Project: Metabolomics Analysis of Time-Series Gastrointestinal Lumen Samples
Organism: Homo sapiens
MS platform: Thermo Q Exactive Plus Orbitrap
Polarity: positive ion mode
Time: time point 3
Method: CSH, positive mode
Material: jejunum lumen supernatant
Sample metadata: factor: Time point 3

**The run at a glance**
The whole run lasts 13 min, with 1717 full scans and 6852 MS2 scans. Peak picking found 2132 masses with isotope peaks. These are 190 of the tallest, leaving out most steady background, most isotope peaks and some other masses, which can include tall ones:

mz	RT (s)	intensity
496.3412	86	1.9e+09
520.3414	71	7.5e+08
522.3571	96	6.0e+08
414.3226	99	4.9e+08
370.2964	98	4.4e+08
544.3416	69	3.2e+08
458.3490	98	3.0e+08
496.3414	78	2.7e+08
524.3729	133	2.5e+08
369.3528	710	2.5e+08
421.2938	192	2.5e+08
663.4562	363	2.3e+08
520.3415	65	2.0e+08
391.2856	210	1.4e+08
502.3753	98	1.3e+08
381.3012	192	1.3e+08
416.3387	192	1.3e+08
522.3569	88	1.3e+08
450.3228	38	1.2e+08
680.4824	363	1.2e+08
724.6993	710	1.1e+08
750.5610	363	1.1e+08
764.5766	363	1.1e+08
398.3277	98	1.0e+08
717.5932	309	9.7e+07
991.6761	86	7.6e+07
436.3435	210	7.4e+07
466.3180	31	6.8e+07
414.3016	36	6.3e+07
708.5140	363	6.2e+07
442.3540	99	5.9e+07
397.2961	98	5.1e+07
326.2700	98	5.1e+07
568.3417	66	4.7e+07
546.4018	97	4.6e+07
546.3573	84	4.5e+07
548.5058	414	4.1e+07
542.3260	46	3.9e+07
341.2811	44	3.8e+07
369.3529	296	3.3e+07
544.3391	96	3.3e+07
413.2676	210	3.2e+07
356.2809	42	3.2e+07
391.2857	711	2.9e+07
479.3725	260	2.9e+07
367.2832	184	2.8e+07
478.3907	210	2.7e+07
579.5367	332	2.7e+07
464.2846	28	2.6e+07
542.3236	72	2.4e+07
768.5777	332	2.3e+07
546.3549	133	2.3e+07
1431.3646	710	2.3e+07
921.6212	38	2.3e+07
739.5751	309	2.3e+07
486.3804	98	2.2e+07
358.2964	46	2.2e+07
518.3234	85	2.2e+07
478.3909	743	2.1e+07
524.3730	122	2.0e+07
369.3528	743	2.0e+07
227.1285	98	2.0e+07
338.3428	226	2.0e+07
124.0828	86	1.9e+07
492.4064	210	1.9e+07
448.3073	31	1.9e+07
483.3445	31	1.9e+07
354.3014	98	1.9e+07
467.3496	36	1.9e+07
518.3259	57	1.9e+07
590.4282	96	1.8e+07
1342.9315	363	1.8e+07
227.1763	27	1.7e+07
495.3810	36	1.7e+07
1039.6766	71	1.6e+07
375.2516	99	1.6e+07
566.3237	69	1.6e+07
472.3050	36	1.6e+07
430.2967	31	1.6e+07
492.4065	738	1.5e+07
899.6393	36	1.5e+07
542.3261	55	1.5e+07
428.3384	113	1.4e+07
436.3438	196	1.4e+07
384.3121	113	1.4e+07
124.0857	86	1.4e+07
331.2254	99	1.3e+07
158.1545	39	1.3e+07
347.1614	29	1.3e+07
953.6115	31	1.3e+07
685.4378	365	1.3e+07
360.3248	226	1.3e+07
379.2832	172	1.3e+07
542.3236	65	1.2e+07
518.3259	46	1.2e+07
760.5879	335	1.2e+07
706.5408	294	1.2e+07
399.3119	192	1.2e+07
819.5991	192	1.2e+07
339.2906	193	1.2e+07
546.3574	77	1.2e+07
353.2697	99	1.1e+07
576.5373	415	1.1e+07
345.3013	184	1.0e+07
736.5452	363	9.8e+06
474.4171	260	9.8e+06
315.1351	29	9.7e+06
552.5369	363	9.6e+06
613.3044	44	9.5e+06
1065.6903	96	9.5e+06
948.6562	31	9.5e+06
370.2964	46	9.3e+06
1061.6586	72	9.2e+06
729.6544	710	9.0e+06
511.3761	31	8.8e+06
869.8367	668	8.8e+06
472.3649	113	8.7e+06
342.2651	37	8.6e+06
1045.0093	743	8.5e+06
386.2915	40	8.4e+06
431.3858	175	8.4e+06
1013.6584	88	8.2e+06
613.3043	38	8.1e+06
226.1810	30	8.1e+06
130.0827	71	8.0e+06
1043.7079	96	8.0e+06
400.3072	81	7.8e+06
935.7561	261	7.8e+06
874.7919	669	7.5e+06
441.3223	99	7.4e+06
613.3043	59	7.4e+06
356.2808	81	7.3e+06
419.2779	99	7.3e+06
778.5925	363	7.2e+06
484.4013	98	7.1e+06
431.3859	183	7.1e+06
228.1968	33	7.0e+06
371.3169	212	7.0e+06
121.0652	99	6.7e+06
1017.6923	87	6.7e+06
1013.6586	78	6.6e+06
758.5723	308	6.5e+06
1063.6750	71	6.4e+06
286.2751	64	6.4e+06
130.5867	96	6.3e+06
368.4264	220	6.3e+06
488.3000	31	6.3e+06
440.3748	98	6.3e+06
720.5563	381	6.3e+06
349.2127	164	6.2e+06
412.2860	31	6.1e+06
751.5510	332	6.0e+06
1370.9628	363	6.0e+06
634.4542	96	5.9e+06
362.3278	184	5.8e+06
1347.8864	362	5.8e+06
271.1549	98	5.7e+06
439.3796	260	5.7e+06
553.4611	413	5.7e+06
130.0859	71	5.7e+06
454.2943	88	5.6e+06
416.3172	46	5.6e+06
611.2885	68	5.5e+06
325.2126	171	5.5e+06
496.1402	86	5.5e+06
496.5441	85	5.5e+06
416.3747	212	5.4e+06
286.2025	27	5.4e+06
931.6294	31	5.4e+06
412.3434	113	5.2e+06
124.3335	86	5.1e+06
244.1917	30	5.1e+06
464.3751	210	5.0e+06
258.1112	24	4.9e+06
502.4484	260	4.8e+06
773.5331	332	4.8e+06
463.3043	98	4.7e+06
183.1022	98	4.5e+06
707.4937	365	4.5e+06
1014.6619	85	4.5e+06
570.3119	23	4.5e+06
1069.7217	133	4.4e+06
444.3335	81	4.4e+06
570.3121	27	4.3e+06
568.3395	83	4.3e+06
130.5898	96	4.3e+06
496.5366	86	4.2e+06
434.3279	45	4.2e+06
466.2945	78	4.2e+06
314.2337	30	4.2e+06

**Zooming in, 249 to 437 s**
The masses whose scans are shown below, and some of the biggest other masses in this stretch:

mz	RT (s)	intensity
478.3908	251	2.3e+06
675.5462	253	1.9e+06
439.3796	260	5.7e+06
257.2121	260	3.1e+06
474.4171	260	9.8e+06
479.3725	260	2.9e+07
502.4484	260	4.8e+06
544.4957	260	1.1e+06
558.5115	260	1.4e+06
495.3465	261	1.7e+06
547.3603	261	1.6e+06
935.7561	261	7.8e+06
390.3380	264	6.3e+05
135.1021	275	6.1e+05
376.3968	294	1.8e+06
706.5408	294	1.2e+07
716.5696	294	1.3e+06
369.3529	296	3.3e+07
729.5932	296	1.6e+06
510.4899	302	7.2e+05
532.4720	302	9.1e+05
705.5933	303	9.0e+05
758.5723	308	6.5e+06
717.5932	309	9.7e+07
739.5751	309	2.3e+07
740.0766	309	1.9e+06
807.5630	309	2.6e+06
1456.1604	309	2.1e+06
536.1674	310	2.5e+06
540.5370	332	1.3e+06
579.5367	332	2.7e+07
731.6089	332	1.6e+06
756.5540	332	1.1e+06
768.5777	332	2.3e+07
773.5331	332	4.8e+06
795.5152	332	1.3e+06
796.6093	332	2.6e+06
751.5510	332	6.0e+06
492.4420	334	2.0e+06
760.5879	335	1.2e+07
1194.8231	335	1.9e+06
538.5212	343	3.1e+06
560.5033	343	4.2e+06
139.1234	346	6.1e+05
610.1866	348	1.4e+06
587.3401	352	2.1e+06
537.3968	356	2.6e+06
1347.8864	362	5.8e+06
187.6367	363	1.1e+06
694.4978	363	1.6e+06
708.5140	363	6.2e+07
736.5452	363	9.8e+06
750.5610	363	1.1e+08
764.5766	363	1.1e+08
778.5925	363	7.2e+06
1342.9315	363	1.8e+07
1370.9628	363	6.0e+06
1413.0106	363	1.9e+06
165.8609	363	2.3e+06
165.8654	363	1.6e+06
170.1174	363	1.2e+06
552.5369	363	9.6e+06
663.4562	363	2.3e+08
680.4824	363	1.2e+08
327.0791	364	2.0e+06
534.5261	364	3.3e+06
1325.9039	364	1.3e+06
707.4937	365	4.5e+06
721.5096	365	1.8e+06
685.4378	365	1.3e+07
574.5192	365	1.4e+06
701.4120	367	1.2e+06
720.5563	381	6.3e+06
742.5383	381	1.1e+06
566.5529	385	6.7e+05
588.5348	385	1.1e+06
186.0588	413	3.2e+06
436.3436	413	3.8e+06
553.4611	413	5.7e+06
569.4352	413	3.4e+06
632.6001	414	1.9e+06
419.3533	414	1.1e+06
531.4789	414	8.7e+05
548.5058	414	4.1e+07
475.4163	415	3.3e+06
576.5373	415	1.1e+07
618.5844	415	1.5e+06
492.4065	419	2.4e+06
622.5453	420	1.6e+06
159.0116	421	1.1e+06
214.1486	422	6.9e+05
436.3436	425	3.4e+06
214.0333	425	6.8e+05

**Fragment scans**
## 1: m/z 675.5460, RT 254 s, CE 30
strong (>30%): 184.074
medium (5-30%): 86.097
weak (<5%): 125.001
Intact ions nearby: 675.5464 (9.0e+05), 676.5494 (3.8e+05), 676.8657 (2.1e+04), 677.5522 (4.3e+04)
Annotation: C37H76N2O6P+; most likely C37H75N2O6P as [M+H]+. No structure assigned. (p = 0.96).
Peak assignments: 184.074 C5H15NO4P+; 125.001 C2H6O4P+; 86.097 C5H12N+

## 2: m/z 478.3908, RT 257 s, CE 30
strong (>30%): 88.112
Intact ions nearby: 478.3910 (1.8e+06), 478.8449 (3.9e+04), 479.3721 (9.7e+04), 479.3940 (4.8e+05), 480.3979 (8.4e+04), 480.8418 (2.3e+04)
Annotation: Ion formula probably C29H52NO4+. (p = 0.74).
Peak assignments: 88.112 C5H14N+

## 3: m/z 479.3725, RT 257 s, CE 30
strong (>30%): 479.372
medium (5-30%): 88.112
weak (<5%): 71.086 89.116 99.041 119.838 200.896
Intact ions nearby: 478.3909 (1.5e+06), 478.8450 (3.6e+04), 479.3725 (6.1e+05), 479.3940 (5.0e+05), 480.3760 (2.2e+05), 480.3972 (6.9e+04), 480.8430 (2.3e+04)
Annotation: Composition C27H52NaO5+; not identified further. This ion alone may not settle the call.

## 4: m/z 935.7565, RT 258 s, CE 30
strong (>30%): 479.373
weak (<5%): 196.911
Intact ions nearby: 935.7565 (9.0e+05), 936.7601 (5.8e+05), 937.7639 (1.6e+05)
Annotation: Appears at about the same time as scan 3, and together they fit one molecule, C27H52O5, as [M+Na]+ there and [2M+Na]+ here. That would make the ion C54H104NaO10+.
Peak assignments: 479.373 C27H52NaO5+

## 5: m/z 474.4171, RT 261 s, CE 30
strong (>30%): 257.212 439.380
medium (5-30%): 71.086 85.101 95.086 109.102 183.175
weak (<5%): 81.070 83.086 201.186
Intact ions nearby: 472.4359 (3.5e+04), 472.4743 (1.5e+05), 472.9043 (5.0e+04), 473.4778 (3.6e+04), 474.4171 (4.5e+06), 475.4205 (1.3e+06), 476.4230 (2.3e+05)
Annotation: Appears at about the same time as scan 3, and the two masses fit one molecule, C27H52O5, as [M+Na]+ there and [M+NH4]+ here. Level 3: DG 12:0_12:0 | C27H52O5 | [M+NH4]+.
Peak assignments: 439.380 C27H51O4+ (H2O + NH3 lost); 257.212 C15H29O3+; 183.175 C12H23O+; 109.102 C8H13+; 95.086 C7H11+; 85.101 C6H13+; 83.086 C6H11+; 71.086 C5H11+

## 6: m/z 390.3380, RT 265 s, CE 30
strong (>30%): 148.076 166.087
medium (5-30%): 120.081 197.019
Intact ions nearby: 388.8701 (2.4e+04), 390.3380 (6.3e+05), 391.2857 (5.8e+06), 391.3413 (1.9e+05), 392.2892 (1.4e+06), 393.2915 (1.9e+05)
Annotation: C25H44NO2+; most likely C25H43NO2 as [M+H]+. No structure assigned. (p = 0.79). Class: Benzene and substituted derivatives.
Peak assignments: 166.087 C9H12NO2+; 148.076 C9H10NO+; 120.081 C8H10N+

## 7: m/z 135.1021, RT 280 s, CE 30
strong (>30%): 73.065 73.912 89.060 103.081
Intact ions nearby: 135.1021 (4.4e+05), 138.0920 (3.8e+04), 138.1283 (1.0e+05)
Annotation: C6H15O3+; most likely C6H14O3 as [M+H]+. No structure assigned. (p = 0.96). Class: Organooxygen compounds.
Structure candidates for C6H14O3 [M+H]+, most likely first: 41% 2-(2-Ethoxyethoxy)ethanol, CCOCCOCCO; 59% something else
Peak assignments: 89.060 C4H9O2+ (C2H6O lost); 73.065 C4H9O+ (C2H6O2 lost)

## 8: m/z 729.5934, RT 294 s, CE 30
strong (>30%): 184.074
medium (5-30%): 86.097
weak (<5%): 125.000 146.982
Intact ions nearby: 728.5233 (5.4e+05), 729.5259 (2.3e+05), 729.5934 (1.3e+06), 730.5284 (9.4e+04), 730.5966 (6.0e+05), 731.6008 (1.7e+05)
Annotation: C41H82N2O6P+; most likely C41H81N2O6P as [M+H]+. No structure assigned. (p = 0.98). Class: Sphingolipids.
Peak assignments: 184.074 C5H15NO4P+; 86.097 C5H12N+

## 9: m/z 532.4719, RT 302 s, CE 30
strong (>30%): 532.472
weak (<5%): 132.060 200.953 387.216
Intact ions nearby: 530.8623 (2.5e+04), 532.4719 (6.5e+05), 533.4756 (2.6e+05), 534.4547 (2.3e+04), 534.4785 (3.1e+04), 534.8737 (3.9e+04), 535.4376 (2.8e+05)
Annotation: Composition C32H63NNaO3+; not identified further. This ion alone may not settle the call.

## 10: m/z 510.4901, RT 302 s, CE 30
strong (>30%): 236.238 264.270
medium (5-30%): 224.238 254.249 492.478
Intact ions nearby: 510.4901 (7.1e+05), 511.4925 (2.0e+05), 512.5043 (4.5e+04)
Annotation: Tentatively the lipid Cer 32:1;O2 (C32H63NO3, [M+H]+). (p = 0.67).
Peak assignments: 492.478 C32H62NO2+ (H2O lost); 264.270 C18H34N+; 254.249 C16H32NO+; 236.238 C16H30N+; 224.238 C15H30N+

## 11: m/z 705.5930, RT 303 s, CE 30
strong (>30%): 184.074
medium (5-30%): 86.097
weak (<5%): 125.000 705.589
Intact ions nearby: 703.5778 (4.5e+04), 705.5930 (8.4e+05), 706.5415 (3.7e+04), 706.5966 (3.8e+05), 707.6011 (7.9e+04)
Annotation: Composition C39H82N2O6P+; not identified further. (p = 1.00). Class: Sphingolipids.
Peak assignments: 705.589 C39H82N2O6P+ precursor; 184.074 C5H15NO4P+; 86.097 C5H12N+

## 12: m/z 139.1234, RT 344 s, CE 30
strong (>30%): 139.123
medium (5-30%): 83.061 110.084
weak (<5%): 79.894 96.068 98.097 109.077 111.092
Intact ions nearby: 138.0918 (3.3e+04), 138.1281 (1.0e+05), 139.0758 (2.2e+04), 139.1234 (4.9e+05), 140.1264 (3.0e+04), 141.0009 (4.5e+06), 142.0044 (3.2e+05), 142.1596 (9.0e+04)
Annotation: Composition C8H15N2+; not identified further. (p = 1.00).
Structure candidates, most likely first: 20% C4mim, CCCCn1cc[n+](C)c1 as [M]+; 9% 5-butan-2-yl-2-methyl-1H-imidazole, CCC(C)c1cnc(C)[nH]1 as [M+H]+; 5% 5-butan-2-yl-1-methylimidazole, CCC(C)c1cncn1C as [M+H]+; 66% something else
Peak assignments: 139.123 C8H15N2+ precursor; 111.092 C6H11N2+ (C2H4 lost); 98.097 C6H12N+ (C2H3N lost); 83.061 C4H7N2+ (C4H8 lost)

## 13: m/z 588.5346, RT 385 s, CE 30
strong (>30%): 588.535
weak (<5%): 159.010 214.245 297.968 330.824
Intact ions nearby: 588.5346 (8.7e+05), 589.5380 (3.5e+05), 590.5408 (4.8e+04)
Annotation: Composition C36H71NNaO3+; not identified further. This ion alone may not settle the call.

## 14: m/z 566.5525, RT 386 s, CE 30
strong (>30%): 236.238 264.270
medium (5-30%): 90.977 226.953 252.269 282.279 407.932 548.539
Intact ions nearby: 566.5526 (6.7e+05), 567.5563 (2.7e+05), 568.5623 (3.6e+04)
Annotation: Level 3: Cer 36:1;O2 | C36H71NO3 | [M+H]+.
Peak assignments: 282.279 C18H36NO+; 264.270 C18H34N+; 252.269 C17H34N+; 236.238 C16H30N+

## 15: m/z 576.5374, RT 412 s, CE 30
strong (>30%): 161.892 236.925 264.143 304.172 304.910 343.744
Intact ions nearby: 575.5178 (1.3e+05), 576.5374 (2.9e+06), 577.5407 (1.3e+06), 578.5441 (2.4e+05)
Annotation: Reads as inorganic or metal-containing ion. (p = 0.65)

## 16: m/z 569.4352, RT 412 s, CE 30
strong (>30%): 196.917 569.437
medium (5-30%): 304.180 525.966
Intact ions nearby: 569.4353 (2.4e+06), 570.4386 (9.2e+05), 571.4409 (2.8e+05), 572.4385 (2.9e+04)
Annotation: Composition C35H62KO3+; not identified further. This ion alone may not settle the call.

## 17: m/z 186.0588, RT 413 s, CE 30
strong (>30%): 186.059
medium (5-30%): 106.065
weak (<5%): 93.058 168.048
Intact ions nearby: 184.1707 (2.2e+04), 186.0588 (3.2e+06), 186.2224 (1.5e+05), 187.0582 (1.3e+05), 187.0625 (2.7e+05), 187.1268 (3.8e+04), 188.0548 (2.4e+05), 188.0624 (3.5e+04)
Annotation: Ion formula probably C8H12NO2S+. This spectrum alone may not be enough to confirm it. (p = 0.84).
Peak assignments: 186.059 C8H12NO2S+ precursor; 168.048 C8H10NOS+ (H2O lost); 106.065 C7H8N+ (CH4O2S lost); 93.058 C6H7N+•

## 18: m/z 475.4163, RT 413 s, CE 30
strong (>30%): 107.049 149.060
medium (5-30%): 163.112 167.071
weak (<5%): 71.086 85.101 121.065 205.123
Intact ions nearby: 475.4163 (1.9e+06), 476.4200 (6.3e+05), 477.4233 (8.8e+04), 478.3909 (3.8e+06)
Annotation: Likely octadecyl 3-(3-tert-butyl-4-hydroxyphenyl)propanoate, CCCCCCCCCCCCCCCCCCOC(=O)CCc1ccc(O)c(C(C)(C)C)c1 or a close isomer (C31H54O3, [M+H]+). (p = 0.71). Class: Fatty Acyls.
Peak assignments: 167.071 C9H11O3+; 163.112 C11H15O+; 149.060 C9H9O2+; 121.065 C8H9O+; 107.049 C7H7O+; 71.086 C5H11+

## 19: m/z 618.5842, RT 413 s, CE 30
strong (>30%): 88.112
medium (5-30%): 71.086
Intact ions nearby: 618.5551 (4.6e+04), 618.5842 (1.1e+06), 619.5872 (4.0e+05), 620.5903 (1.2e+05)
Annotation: Ion formula probably C40H76NO3+. A better scan would help confirm this. (p = 0.88).
Peak assignments: 88.112 C5H14N+; 71.086 C5H11+

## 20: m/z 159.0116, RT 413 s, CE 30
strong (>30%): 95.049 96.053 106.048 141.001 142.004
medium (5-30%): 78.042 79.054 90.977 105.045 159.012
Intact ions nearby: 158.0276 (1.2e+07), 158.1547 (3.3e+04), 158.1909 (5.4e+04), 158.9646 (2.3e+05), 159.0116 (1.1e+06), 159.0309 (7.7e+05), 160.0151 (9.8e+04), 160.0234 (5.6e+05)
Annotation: Composition C6H7O3S+; not identified further. Some main peaks are unassigned, so the spectrum may be mixed.

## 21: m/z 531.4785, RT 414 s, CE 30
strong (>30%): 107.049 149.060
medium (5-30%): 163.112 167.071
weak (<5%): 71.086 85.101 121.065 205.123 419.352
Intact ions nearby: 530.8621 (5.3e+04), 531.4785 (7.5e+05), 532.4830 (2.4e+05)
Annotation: Appears at about the same time as scan 16, and together they fit one molecule, C35H62O3, as [M+K]+ there and [M+H]+ here. Likely Irganox 1076, CCCCCCCCCCCCCCCCCCOC(=O)CCc1cc(C(C)(C)C)c(O)c(C(C)(C)C)c1 or a close isomer (C35H62O3, [M+H]+). (p = 0.77). Class: Fatty Acyls.
Peak assignments: 167.071 C9H11O3+; 163.112 C11H15O+; 149.060 C9H9O2+; 107.049 C7H7O+; 85.101 C6H13+

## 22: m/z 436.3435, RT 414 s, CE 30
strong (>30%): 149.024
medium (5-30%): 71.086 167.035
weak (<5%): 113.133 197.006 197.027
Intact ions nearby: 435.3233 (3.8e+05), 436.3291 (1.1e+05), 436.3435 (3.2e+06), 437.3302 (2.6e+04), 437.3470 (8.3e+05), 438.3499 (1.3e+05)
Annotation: C26H46NO4+; most likely C26H42O4 as [M+NH4]+. No structure assigned. (p = 0.93). Class: Benzene and substituted derivatives.
Structure candidates for C26H42O4 [M+NH4]+, most likely first: 11% Dinonyl phthalate, CCCCCCCCCOC(=O)c1ccccc1C(=O)OCCCCCCCCC; 5% Octyl decyl phthalate, CCCCCCCCCCOC(=O)c1ccccc1C(=O)OCCCCCCCC; 4% 1-O-heptyl 2-O-undecyl benzene-1,2-dicarboxylate, CCCCCCCCCCCOC(=O)c1ccccc1C(=O)OCCCCCCC; 3% bis(2-ethylheptyl) benzene-1,2-dicarboxylate, CCCCCC(CC)COC(=O)c1ccccc1C(=O)OCC(CC)CCCCC; 77% something else
Peak assignments: 167.035 C8H7O4+; 149.024 C8H5O3+; 71.086 C5H11+

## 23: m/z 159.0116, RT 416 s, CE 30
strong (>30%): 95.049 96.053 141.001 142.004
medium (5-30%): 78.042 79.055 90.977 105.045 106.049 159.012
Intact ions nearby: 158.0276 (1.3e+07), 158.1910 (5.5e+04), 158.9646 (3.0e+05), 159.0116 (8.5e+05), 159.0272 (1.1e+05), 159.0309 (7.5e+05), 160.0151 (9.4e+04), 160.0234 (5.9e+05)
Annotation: Composition C6H7O3S+; not identified further. Some main peaks are unassigned, so the spectrum may be mixed. The spectrum may be mixed.

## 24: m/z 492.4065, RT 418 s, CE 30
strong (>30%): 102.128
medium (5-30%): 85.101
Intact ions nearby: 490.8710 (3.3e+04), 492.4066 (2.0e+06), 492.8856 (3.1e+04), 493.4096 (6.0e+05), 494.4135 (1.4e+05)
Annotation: Ion formula probably C30H54NO4+. (p = 0.72).
Peak assignments: 102.128 C6H16N+; 85.101 C6H13+

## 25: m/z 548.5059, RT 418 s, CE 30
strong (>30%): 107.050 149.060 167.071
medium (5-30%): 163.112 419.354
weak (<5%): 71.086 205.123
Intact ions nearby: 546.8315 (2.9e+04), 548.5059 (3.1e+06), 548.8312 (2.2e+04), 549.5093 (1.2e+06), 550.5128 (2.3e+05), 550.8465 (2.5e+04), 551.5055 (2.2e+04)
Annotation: Appears at about the same time as scan 21, and the two masses fit one molecule, C35H62O3, as [M+H]+ there and [M+NH4]+ here. Likely Irganox 1076, CCCCCCCCCCCCCCCCCCOC(=O)CCc1cc(C(C)(C)C)c(O)c(C(C)(C)C)c1 or a close isomer (C35H62O3, [M+NH4]+). (p = 0.82). Class: Fatty Acyls.
Peak assignments: 419.354 C27H47O3+ (C8H19N lost); 205.123 C13H17O2+; 167.071 C9H11O3+; 163.112 C11H15O+; 149.060 C9H9O2+; 107.050 C7H7O+; 71.086 C5H11+

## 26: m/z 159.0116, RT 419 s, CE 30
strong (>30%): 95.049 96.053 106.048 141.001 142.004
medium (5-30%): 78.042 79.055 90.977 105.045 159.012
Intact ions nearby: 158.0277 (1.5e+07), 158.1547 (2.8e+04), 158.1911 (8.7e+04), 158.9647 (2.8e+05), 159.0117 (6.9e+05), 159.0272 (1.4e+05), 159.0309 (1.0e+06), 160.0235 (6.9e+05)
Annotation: Composition C6H7O3S+; not identified further. Some main peaks are unassigned, so the spectrum may be mixed. The spectrum may be mixed.

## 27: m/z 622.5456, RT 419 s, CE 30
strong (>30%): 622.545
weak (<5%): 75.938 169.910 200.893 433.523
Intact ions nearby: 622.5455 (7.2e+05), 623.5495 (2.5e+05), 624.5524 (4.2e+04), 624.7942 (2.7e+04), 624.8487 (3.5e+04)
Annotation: Reads as inorganic or metal-containing ion. (p = 0.65)

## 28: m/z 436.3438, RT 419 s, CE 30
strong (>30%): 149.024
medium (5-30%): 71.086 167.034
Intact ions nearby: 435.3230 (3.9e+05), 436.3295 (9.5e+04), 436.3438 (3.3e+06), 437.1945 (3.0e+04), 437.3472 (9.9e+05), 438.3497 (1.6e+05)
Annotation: C26H46NO4+; most likely C26H42O4 as [M+NH4]+. No structure assigned. (p = 0.93). Class: Benzene and substituted derivatives.
Structure candidates for C26H42O4 [M+NH4]+, most likely first: 11% Dinonyl phthalate, CCCCCCCCCOC(=O)c1ccccc1C(=O)OCCCCCCCCC; 5% Octyl decyl phthalate, CCCCCCCCCCOC(=O)c1ccccc1C(=O)OCCCCCCCC; 4% 1-O-heptyl 2-O-undecyl benzene-1,2-dicarboxylate, CCCCCCCCCCCOC(=O)c1ccccc1C(=O)OCCCCCCC; 3% bis(2-ethylheptyl) benzene-1,2-dicarboxylate, CCCCCC(CC)COC(=O)c1ccccc1C(=O)OCC(CC)CCCCC; 77% something else
Peak assignments: 167.034 C8H7O4+; 149.024 C8H5O3+; 71.086 C5H11+

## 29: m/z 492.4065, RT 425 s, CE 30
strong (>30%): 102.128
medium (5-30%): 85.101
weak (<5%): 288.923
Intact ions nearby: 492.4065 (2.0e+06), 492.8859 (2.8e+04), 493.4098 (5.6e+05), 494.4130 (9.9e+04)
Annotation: Ion formula probably C30H54NO4+. (p = 0.81).
Peak assignments: 85.101 C6H13+

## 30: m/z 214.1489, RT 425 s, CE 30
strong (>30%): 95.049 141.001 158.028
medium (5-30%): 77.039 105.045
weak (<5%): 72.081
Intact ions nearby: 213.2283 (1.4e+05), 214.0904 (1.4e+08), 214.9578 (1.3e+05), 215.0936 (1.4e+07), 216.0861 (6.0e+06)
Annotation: No confident formula. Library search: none. The spectrum may be mixed.

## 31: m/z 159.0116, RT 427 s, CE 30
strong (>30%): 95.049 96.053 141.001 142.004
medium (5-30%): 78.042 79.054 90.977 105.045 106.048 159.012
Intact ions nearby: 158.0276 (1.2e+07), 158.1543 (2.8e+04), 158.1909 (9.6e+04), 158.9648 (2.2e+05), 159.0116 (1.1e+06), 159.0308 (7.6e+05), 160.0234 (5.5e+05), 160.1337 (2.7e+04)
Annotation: Composition C6H7O3S+; not identified further. Some main peaks are unassigned, so the spectrum may be mixed.

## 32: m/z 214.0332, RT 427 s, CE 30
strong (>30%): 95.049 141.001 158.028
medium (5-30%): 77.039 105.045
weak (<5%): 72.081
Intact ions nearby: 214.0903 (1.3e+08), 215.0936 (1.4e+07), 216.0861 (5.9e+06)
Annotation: No confident formula. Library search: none. The spectrum may be mixed.

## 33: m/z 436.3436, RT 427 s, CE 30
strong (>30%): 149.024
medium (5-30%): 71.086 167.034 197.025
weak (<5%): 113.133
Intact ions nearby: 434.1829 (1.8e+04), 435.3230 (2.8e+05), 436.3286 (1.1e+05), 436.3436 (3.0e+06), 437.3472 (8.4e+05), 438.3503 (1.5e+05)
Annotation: C26H46NO4+; most likely C26H42O4 as [M+NH4]+. No structure assigned. (p = 0.93). Class: Benzene and substituted derivatives.
Structure candidates for C26H42O4 [M+NH4]+, most likely first: 11% Dinonyl phthalate, CCCCCCCCCOC(=O)c1ccccc1C(=O)OCCCCCCCCC; 5% Octyl decyl phthalate, CCCCCCCCCCOC(=O)c1ccccc1C(=O)OCCCCCCCC; 4% 1-O-heptyl 2-O-undecyl benzene-1,2-dicarboxylate, CCCCCCCCCCCOC(=O)c1ccccc1C(=O)OCCCCCCC; 3% bis(2-ethylheptyl) benzene-1,2-dicarboxylate, CCCCCC(CC)COC(=O)c1ccccc1C(=O)OCC(CC)CCCCC; 77% something else
Peak assignments: 167.034 C8H7O4+; 149.024 C8H5O3+; 71.086 C5H11+

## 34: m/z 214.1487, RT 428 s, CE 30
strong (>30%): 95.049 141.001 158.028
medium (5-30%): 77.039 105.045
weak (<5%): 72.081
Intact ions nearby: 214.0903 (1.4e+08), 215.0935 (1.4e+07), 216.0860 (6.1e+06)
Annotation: No confident formula. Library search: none. The spectrum may be mixed.

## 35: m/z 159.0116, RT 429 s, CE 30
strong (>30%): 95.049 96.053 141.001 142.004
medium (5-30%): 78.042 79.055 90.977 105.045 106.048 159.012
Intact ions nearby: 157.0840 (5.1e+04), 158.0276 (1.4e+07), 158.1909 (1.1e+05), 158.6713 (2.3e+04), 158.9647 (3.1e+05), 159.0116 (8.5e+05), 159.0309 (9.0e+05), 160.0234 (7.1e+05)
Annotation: Composition C6H7O3S+; not identified further. Some main peaks are unassigned, so the spectrum may be mixed. The spectrum may be mixed.

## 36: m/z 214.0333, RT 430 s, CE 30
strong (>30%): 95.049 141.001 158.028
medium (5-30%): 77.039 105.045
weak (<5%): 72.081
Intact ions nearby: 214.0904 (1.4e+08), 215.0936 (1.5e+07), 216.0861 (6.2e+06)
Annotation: No confident formula. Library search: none. The spectrum may be mixed.

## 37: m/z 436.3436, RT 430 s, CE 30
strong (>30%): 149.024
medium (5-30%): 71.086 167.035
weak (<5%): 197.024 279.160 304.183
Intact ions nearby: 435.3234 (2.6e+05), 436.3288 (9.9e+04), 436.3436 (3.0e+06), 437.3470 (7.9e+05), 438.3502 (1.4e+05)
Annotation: C26H46NO4+; most likely C26H42O4 as [M+NH4]+. No structure assigned. (p = 0.93). Class: Benzene and substituted derivatives.
Structure candidates for C26H42O4 [M+NH4]+, most likely first: 11% Dinonyl phthalate, CCCCCCCCCOC(=O)c1ccccc1C(=O)OCCCCCCCCC; 5% Octyl decyl phthalate, CCCCCCCCCCOC(=O)c1ccccc1C(=O)OCCCCCCCC; 4% 1-O-heptyl 2-O-undecyl benzene-1,2-dicarboxylate, CCCCCCCCCCCOC(=O)c1ccccc1C(=O)OCCCCCCC; 3% bis(2-ethylheptyl) benzene-1,2-dicarboxylate, CCCCCC(CC)COC(=O)c1ccccc1C(=O)OCC(CC)CCCCC; 77% something else
Peak assignments: 279.160 C16H23O4+ (C10H23N lost); 167.035 C8H7O4+; 149.024 C8H5O3+; 71.086 C5H11+

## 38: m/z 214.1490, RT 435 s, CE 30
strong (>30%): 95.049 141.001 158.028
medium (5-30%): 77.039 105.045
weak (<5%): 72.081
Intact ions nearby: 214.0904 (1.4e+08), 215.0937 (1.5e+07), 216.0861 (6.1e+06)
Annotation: No confident formula. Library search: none. The spectrum may be mixed.

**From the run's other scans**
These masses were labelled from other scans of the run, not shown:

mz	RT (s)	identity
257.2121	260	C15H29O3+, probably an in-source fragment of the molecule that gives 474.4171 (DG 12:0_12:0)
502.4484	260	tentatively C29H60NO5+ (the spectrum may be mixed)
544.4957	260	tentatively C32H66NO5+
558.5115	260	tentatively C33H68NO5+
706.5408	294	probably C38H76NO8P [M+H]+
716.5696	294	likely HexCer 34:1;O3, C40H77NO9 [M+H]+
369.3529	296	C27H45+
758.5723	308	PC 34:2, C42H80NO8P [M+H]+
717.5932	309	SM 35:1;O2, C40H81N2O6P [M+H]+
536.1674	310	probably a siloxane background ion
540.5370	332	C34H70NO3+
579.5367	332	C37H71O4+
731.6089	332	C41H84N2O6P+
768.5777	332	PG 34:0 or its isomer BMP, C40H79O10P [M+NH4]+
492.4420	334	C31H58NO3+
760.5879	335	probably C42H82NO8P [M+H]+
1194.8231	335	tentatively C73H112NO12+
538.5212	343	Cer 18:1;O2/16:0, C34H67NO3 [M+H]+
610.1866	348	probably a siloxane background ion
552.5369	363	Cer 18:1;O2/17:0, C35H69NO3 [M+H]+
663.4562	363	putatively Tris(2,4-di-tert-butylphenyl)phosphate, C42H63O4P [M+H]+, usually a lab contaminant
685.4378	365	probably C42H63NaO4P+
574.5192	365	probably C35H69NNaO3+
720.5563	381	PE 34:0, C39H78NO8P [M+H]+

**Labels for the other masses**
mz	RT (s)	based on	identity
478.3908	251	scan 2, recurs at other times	tentatively C29H52NO4+ (perhaps background, or a peak's tail)
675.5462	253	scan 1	probably C37H75N2O6P [M+H]+
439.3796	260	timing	probably [M+H-H2O]+ of the molecule that gives 474.4171 (DG 12:0_12:0)
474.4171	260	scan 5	DG 12:0_12:0, C27H52O5 [M+NH4]+
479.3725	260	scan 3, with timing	probably [M+Na]+ of the molecule that gives 474.4171 (DG 12:0_12:0)
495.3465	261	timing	probably [M+K]+ of the molecule that gives 474.4171 (DG 12:0_12:0)
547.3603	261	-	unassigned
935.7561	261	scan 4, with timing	probably [2M+Na]+ of the molecule that gives 474.4171 (DG 12:0_12:0)
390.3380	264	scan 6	probably C25H43NO2 [M+H]+
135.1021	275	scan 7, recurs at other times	probably C6H14O3 [M+H]+ (perhaps background, or a peak's tail)
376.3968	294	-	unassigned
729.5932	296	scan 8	probably C41H81N2O6P [M+H]+
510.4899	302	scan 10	tentatively Cer 32:1;O2, C32H63NO3 [M+H]+
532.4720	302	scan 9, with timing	probably [M+Na]+ of the molecule that gives 510.4899 (tentatively Cer 32:1;O2)
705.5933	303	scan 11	C39H82N2O6P+
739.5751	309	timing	probably [M+Na]+ of the molecule that gives 717.5932 (SM 35:1;O2)
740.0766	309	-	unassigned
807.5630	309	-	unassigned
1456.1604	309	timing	probably [2M+Na]+ of the molecule that gives 717.5932 (SM 35:1;O2)
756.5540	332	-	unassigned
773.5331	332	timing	probably [M+Na]+ of the molecule that gives 768.5777 (PG 34:0 or its isomer BMP)
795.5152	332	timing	probably [M+2Na-H]+ of the molecule that gives 768.5777 (PG 34:0 or its isomer BMP)
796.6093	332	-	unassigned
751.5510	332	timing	probably [M+H]+ of the molecule that gives 768.5777 (PG 34:0 or its isomer BMP)
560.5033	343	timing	probably [M+Na]+ of the molecule that gives 538.5212 (Cer 18:1;O2/16:0)
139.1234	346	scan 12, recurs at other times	C8H15N2+ (perhaps background, or a peak's tail)
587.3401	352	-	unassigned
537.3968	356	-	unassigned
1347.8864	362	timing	probably [2M+Na]+ of the molecule that gives 663.4562 (putatively Tris(2,4-di-tert-butylphenyl)phosphate), usually a lab contaminant
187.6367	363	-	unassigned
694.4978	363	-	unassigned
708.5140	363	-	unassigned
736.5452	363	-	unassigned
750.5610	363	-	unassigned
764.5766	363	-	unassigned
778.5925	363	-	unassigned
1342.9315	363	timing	probably [2M+NH4]+ of the molecule that gives 663.4562 (putatively Tris(2,4-di-tert-butylphenyl)phosphate), usually a lab contaminant
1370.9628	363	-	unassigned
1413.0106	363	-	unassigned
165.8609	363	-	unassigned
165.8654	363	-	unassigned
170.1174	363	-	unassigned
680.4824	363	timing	probably [M+NH4]+ of the molecule that gives 663.4562 (putatively Tris(2,4-di-tert-butylphenyl)phosphate), usually a lab contaminant
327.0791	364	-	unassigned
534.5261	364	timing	probably [M+H-H2O]+ of the molecule that gives 552.5369 (Cer 18:1;O2/17:0)
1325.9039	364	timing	probably [2M+H]+ of the molecule that gives 663.4562 (putatively Tris(2,4-di-tert-butylphenyl)phosphate), usually a lab contaminant
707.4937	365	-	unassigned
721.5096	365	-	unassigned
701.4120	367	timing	probably [M+K]+ of the molecule that gives 685.4378 (C42H63O4P)
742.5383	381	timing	probably [M+Na]+ of the molecule that gives 720.5563 (PE 34:0)
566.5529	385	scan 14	Cer 36:1;O2, C36H71NO3 [M+H]+
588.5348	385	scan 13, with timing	probably [M+Na]+ of the molecule that gives 566.5529 (Cer 36:1;O2)
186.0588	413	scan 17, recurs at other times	tentatively C8H12NO2S+ (perhaps background, or a peak's tail)
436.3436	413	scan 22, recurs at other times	probably C26H42O4 [M+NH4]+ (perhaps background, or a peak's tail)
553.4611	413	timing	probably [M+Na]+ of the molecule that gives 548.5058 (likely Irganox 1076 or an isomer), usually a lab contaminant
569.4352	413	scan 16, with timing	probably [M+K]+ of the molecule that gives 548.5058 (likely Irganox 1076 or an isomer), usually a lab contaminant
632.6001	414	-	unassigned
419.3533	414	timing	probably an in-source fragment of the molecule that gives 548.5058 (likely Irganox 1076 or an isomer), usually a lab contaminant
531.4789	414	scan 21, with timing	probably [M+H]+ of the molecule that gives 548.5058 (likely Irganox 1076 or an isomer), usually a lab contaminant
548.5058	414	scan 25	likely Irganox 1076 or an isomer, C35H62O3 [M+NH4]+, usually a lab contaminant
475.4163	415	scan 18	likely octadecyl 3-(3-tert-butyl-4-hydroxyphenyl)propanoate or an isomer, C31H54O3 [M+H]+, usually a lab contaminant
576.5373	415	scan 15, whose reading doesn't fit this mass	unassigned
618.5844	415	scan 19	tentatively C40H76NO3+
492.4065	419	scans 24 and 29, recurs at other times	tentatively C30H54NO4+ (perhaps background, or a peak's tail)
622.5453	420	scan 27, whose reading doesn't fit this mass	unassigned
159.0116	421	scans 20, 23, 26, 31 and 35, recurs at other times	probably C6H7O3S+ (the spectrum may be mixed) (perhaps background, or a peak's tail)
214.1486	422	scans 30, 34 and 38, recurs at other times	unassigned (perhaps background, or a peak's tail)
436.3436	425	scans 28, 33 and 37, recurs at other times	probably C26H42O4 [M+NH4]+ (perhaps background, or a peak's tail)
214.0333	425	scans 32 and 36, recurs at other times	unassigned (perhaps background, or a peak's tail)

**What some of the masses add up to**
- At 260 s, 6 masses probably come from one molecule, DG 12:0_12:0 (C27H52O5): 474.4171 [M+NH4]+, 479.3725 [M+Na]+, 495.3465 [M+K]+, 439.3796 [M+H-H2O]+, 935.7561 [2M+Na]+ and 257.2121 fragment.
- At 302 s, 2 masses probably come from one molecule, tentatively Cer 32:1;O2 (C32H63NO3): 510.4899 [M+H]+ and 532.4720 [M+Na]+.
- At 309 s, 3 masses probably come from one molecule, SM 35:1;O2 (C40H81N2O6P): 717.5932 [M+H]+, 739.5751 [M+Na]+ and 1456.1604 [2M+Na]+.
- At 332 s, 4 masses probably come from one molecule, PG 34:0 or its isomer BMP (C40H79O10P): 768.5777 [M+NH4]+, 751.5510 [M+H]+, 773.5331 [M+Na]+ and 795.5152 [M+2Na-H]+.
- At 343 s, 2 masses probably come from one molecule, Cer 18:1;O2/16:0 (C34H67NO3): 538.5212 [M+H]+ and 560.5033 [M+Na]+.
- At 363 s, 5 masses probably come from one molecule, putatively Tris(2,4-di-tert-butylphenyl)phosphate (C42H63O4P), usually a lab contaminant: 663.4562 [M+H]+, 680.4824 [M+NH4]+, 1325.9039 [2M+H]+, 1347.8864 [2M+Na]+ and 1342.9315 [2M+NH4]+.
- At 363 s, 2 masses probably come from one molecule, Cer 18:1;O2/17:0 (C35H69NO3): 552.5369 [M+H]+ and 534.5261 [M+H-H2O]+.
- At 365 s, 2 masses probably come from one molecule, C42H63O4P: 685.4378 [M+Na]+ and 701.4120 [M+K]+.
- At 381 s, 2 masses probably come from one molecule, PE 34:0 (C39H78NO8P): 720.5563 [M+H]+ and 742.5383 [M+Na]+.
- At 385 s, 2 masses probably come from one molecule, Cer 36:1;O2 (C36H71NO3): 566.5529 [M+H]+ and 588.5348 [M+Na]+.
- At 414 s, 5 masses probably come from one molecule, likely Irganox 1076 or an isomer (C35H62O3), usually a lab contaminant: 548.5058 [M+NH4]+, 531.4789 [M+H]+, 553.4611 [M+Na]+, 569.4352 [M+K]+ and 419.3533 fragment.